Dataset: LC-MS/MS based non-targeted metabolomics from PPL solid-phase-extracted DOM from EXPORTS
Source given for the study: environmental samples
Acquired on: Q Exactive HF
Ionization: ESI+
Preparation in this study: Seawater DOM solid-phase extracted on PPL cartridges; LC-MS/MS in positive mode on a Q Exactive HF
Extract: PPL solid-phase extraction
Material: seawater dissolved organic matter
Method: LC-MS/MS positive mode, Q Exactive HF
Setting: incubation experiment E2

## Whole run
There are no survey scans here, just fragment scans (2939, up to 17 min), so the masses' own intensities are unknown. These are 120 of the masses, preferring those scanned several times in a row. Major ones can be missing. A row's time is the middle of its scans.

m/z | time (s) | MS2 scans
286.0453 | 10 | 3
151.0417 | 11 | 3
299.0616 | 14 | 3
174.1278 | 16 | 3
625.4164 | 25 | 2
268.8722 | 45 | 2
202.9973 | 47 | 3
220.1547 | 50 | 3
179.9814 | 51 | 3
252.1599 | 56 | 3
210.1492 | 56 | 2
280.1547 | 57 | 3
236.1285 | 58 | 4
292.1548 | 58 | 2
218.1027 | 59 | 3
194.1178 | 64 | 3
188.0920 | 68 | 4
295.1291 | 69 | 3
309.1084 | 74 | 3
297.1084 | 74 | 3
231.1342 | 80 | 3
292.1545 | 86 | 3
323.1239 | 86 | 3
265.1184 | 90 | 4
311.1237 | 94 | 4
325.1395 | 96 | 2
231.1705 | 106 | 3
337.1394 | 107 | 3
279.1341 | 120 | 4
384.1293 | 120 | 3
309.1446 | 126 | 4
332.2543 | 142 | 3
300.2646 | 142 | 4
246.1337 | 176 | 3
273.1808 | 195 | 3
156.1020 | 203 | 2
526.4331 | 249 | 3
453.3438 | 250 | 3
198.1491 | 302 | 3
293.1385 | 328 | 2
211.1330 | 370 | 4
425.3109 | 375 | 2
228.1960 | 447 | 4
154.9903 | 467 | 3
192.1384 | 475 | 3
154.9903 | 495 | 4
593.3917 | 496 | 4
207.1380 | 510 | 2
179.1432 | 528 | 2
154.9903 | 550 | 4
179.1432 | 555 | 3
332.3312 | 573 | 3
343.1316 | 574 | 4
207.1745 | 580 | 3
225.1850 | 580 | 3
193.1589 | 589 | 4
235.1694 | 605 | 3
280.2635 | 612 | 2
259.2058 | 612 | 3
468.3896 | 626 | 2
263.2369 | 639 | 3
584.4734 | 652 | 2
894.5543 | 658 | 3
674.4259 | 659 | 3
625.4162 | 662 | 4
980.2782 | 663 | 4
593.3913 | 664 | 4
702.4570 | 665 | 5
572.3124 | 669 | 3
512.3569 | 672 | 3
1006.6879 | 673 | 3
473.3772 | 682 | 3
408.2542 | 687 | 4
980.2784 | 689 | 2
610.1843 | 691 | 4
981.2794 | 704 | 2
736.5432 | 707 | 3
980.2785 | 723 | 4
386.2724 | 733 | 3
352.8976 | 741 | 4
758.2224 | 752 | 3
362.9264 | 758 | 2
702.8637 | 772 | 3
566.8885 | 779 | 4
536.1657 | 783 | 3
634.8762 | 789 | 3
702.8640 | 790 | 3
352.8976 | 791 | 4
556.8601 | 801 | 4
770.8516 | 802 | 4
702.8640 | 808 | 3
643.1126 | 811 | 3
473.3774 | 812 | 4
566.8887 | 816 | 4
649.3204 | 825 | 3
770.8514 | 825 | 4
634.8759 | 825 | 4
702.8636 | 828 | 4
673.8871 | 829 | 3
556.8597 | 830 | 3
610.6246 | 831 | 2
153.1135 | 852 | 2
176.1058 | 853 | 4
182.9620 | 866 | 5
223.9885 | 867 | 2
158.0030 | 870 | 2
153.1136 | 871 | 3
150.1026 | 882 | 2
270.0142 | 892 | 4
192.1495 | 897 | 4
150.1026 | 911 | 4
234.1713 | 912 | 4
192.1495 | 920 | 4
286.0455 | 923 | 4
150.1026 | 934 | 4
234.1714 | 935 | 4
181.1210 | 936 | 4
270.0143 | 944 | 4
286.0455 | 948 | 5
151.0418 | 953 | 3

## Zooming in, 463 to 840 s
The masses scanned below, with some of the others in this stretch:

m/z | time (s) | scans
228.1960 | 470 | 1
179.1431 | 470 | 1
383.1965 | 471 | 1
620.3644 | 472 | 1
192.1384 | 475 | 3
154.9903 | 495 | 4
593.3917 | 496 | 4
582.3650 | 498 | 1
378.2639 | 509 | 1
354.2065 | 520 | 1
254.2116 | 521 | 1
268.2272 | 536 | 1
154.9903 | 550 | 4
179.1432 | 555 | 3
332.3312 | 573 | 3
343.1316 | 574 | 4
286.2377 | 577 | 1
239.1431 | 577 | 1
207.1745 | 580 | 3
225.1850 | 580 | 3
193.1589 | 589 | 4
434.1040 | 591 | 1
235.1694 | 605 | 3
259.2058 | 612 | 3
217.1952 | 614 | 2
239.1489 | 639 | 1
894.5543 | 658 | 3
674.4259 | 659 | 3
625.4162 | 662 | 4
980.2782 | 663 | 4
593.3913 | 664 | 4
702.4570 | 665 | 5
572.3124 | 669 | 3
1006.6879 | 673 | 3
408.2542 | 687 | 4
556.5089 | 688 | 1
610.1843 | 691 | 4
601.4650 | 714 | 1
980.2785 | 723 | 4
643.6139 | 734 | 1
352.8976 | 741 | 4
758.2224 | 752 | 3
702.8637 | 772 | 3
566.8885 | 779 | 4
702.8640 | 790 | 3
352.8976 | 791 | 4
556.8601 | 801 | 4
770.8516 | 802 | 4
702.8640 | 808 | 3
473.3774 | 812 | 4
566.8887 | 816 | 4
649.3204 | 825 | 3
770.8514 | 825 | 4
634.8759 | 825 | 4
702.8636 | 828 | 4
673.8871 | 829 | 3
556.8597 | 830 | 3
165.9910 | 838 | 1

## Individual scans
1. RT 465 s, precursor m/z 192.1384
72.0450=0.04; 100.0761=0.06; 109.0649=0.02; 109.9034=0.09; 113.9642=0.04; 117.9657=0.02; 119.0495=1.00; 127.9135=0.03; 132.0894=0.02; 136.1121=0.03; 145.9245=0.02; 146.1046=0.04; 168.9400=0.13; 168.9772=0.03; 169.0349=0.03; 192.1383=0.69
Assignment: Peaks explained: 119.0495 C8H7O+, 100.0761 C5H10NO+. Ion formula C12H18NO+; adduct and structure open.

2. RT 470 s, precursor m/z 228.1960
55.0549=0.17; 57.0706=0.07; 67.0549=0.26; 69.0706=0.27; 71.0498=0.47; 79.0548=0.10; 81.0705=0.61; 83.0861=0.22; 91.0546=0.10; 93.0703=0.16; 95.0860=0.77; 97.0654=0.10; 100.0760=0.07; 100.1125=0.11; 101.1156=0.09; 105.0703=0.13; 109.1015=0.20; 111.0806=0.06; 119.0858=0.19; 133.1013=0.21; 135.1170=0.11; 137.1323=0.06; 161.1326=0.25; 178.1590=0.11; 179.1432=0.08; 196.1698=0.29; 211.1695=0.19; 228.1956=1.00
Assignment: Assigned ions: 196.1698 C12H22NO+, 95.0860 C7H11+, 81.0705 C6H9+, 71.0498 C4H7O+, 69.0706 C5H9+, 67.0549 C5H7+. Likely formula C13H25NO2 ([M+H]+, ion C13H26NO2+).

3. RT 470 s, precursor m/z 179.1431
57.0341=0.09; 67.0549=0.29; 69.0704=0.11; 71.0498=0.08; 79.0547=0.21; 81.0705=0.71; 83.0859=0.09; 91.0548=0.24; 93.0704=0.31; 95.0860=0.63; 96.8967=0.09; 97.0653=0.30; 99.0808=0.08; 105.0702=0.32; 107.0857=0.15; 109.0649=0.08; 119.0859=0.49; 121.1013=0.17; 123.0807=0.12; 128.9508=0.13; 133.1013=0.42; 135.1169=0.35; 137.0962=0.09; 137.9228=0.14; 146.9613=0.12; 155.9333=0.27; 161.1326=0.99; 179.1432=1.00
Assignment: Assigned ions: 161.1326 C12H17+, 135.1169 C10H15+, 133.1013 C10H13+, 119.0859 C9H11+, 95.0860 C7H11+, 81.0705 C6H9+. Ion formula C12H19O+; adduct and structure open.
Candidates for C12H18O [M+H]+, with the chance of each:
2-(cyclohexen-1-yl)cyclohexan-1-one, O=C1CCCCC1C1=CCCCC1 (0.11)
something else (0.89)

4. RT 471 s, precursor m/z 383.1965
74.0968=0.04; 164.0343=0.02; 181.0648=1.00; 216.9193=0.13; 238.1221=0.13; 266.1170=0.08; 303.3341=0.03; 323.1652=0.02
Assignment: Likely formula C22H26N2O4 ([M+H]+, ion C22H27N2O4+).

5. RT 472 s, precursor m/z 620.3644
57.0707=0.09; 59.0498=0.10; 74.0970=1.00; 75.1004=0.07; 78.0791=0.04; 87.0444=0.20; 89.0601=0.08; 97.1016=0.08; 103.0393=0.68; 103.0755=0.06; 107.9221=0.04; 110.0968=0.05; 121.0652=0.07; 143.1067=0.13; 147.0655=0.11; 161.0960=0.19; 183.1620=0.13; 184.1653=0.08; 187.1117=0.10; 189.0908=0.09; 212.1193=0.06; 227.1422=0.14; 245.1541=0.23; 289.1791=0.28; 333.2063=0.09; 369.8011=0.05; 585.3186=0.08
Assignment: Peaks explained: 245.1541 C16H21O2+, 103.0393 C4H7O3+, 87.0444 C4H7O2+. Ion formula C30H54NO12+; adduct and structure open.

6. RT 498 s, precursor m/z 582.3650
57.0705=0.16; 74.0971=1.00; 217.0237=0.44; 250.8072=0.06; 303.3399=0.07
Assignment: By mass alone: 74.0971 C4H12N+, 57.0705 C4H9+.

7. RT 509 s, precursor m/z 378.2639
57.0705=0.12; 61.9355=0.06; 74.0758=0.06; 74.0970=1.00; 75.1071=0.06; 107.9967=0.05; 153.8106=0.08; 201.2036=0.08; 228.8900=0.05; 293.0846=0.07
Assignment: Fragment formulas: 74.0970 C4H12N+, 57.0705 C4H9+. Ion formula C22H36NO4+; adduct and structure open.
Candidates for C22H35NO4 [M+H]+, with the chance of each:
4-[11-(butylamino)-11-oxoundecoxy]benzoic acid, CCCCNC(=O)CCCCCCCCCCOc1ccc(C(=O)O)cc1 (0.42)
something else (0.58)

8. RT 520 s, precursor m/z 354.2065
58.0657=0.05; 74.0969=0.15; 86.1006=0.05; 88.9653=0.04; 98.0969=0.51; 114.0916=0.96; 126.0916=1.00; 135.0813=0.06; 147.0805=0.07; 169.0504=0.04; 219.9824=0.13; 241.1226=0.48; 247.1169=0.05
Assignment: Fragment formulas: 241.1226 C16H17O2+, 126.0916 C7H12NO+, 114.0916 C6H12NO+, 98.0969 C6H12N+. Ion formula C22H28NO3+; adduct and structure open.

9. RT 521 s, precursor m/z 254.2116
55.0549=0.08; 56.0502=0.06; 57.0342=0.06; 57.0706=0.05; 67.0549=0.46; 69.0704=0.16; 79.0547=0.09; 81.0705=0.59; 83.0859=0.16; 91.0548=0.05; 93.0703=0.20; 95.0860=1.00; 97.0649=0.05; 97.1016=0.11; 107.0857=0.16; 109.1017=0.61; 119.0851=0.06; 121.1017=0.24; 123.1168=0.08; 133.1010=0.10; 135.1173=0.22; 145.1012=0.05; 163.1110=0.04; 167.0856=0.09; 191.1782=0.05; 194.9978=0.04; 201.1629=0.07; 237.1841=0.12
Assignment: Assigned ions: 109.1017 C8H13+, 95.0860 C7H11+, 81.0705 C6H9+. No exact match. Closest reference: a known compound, C[N+]12CCCCC1C(COC(=O)CCN)CCC2 ([M]+ 255.2067), shifted by -0.9952 (+CH -N). That gives C15H28NO2+. The formula is firmer than the structure.

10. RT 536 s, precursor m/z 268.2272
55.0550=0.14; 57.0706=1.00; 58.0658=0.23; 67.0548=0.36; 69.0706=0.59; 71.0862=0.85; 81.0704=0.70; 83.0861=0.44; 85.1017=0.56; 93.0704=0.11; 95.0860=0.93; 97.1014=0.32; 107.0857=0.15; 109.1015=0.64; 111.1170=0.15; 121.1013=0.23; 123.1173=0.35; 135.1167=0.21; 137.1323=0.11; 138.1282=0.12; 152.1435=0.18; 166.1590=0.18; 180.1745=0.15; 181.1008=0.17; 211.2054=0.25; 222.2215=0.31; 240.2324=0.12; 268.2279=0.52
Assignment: Assigned ions: 95.0860 C7H11+, 57.0706 C4H9+. Ion formula C16H30NO2+; adduct and structure open.
Candidates for C16H31NO3 [M+H-H2O]+, with the chance of each:
Gly-C14:0, CCCCCCCCCCCCCC(=O)NCC(=O)O (0.20)
something else (0.80)

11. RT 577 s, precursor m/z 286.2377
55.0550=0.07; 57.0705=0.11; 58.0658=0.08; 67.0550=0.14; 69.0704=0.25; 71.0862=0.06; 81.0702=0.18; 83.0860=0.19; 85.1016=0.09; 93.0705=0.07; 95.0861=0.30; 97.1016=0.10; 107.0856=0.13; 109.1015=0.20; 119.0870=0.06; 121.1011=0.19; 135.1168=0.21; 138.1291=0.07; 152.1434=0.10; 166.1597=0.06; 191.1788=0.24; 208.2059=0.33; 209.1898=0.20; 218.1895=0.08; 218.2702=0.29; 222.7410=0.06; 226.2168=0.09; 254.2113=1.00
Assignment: Peaks explained: 254.2113 C15H28NO2+, 208.2059 C14H26N+, 135.1168 C10H15+, 109.1015 C8H13+, 95.0861 C7H11+, 69.0704 C5H9+. Likely formula C16H31NO3 ([M+H]+, ion C16H32NO3+).

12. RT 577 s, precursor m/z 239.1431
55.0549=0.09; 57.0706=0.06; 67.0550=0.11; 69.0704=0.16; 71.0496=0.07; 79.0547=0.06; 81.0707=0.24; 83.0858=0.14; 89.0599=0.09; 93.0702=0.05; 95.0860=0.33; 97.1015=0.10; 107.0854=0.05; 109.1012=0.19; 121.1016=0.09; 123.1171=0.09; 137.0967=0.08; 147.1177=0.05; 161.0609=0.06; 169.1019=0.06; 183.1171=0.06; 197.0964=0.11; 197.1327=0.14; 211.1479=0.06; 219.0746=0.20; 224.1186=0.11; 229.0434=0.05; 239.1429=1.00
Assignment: Fragment formulas: 109.1012 C8H13+, 95.0860 C7H11+, 81.0707 C6H9+, 69.0704 C5H9+. Ion formula C17H19O+; adduct and structure open.

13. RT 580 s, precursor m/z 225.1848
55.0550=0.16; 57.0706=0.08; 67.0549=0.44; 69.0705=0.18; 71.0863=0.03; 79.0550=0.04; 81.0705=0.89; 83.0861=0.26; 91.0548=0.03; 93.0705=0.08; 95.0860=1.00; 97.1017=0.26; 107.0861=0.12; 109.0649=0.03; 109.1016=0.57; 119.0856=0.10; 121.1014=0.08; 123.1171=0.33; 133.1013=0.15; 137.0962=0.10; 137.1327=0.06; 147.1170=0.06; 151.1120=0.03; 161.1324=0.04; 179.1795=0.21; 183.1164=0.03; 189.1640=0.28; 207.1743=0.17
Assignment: Peaks explained: 189.1640 C14H21+, 123.1171 C9H15+, 109.1016 C8H13+, 95.0860 C7H11+, 81.0705 C6H9+, 67.0549 C5H7+. Level 3: related to FA 20:2, with -C6H12 (-84.0939 Da). So [M+H]+ of C14H24O2. Suggests C6H12 fewer (shorter chain). The formula is firmer than the structure.

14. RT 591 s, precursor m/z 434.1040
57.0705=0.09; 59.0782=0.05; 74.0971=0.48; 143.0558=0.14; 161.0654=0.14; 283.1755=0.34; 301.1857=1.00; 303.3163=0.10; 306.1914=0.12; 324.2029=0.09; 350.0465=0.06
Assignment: By mass alone: 74.0971 C4H12N+, 57.0705 C4H9+.

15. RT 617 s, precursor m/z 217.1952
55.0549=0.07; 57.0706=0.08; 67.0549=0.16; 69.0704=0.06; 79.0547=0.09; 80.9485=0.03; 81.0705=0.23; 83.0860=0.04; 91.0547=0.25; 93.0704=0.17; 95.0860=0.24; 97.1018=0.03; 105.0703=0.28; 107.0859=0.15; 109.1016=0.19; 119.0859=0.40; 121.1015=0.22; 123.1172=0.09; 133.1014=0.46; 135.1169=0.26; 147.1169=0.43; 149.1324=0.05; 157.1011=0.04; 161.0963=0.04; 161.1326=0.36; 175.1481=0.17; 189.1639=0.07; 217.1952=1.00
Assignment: Ion formula C16H25+; adduct and structure open.

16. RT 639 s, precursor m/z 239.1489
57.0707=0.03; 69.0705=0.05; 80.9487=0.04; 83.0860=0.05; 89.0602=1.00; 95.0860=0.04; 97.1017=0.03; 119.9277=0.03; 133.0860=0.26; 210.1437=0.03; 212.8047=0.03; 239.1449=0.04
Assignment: Peaks explained: 133.0860 C6H13O3+, 89.0602 C4H9O2+, 83.0860 C6H11+, 69.0705 C5H9+. Ion formula C10H23O6+; adduct and structure open. Class: Organooxygen compounds.

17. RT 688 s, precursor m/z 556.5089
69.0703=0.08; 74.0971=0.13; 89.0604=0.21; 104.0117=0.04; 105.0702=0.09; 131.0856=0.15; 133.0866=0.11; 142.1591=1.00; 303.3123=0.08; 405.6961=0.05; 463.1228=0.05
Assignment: By mass alone: 142.1591 C9H20N+, 133.0866 C6H13O3+, 131.0856 C10H11+, 89.0604 C4H9O2+, 74.0971 C4H12N+. Commonly read as 89.0604 (polyethylene glycol unit), though other structures fit.

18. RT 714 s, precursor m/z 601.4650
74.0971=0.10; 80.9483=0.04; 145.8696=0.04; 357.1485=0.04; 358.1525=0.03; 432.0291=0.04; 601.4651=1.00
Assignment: Ion formula C32H66NaO8+; adduct and structure open. This ion alone may not settle the call.

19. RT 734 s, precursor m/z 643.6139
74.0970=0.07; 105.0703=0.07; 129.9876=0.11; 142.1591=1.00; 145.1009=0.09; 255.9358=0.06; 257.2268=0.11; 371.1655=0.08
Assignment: Ranked ion formulas (unconfirmed): C42H79N2O2+ 0.78. If right, neutral C42H78N2O2, [M+H]+. If C42H79N2O2+: assigned ions: 257.2268 C19H29+, 142.1591 C9H20N+.

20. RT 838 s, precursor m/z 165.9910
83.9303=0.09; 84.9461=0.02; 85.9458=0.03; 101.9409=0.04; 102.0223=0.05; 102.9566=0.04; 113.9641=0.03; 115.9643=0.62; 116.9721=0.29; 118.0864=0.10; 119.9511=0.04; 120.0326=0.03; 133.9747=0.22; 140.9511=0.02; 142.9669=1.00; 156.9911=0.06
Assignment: Likely inorganic or metal-containing ion.

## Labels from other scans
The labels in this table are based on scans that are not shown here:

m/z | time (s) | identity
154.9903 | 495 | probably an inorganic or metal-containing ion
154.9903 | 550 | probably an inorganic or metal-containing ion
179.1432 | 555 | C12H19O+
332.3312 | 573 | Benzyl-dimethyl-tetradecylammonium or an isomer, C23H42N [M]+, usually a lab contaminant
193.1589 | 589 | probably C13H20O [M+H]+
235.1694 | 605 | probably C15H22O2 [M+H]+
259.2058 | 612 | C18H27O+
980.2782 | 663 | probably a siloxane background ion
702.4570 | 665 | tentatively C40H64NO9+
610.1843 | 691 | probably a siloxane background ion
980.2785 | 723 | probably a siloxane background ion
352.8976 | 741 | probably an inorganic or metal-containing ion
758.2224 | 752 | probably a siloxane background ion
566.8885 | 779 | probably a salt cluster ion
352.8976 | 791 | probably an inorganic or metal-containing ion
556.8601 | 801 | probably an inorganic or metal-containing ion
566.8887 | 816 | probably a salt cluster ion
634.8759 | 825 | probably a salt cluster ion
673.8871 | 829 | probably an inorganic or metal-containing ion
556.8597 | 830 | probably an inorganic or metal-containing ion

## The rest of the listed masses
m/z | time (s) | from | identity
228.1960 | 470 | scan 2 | probably C13H25NO2 [M+H]+
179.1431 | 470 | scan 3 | C12H19O+
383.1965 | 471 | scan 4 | probably C22H26N2O4 [M+H]+
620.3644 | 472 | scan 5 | C30H54NO12+
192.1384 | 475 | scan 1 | C12H18NO+
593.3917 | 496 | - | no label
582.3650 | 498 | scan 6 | no label
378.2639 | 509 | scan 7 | C22H36NO4+
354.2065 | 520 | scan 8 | C22H28NO3+
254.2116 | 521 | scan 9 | C15H28NO2+
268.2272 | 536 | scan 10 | C16H30NO2+
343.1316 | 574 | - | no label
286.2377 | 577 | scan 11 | probably C16H31NO3 [M+H]+
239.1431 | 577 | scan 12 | C17H19O+
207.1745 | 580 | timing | probably [M+H-H2O]+ of the molecule that gives 225.1850 (C14H24O2)
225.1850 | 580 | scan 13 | probably C14H24O2 [M+H]+
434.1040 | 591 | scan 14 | no label
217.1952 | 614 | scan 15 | C16H25+
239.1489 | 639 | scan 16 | C10H23O6+
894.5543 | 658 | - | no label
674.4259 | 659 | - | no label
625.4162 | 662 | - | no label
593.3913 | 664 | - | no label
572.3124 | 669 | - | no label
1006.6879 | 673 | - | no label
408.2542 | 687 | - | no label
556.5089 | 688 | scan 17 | no label
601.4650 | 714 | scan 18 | probably C32H66NaO8+
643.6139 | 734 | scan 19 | no label
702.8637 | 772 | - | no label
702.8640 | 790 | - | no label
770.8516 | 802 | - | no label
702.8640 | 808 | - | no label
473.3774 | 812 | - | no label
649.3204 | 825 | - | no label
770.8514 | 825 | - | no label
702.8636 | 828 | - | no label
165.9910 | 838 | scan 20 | probably an inorganic or metal-containing ion

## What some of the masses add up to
- At 580 s, 2 masses probably come from one molecule, C14H24O2: 225.1850 [M+H]+ and 207.1745 [M+H-H2O]+.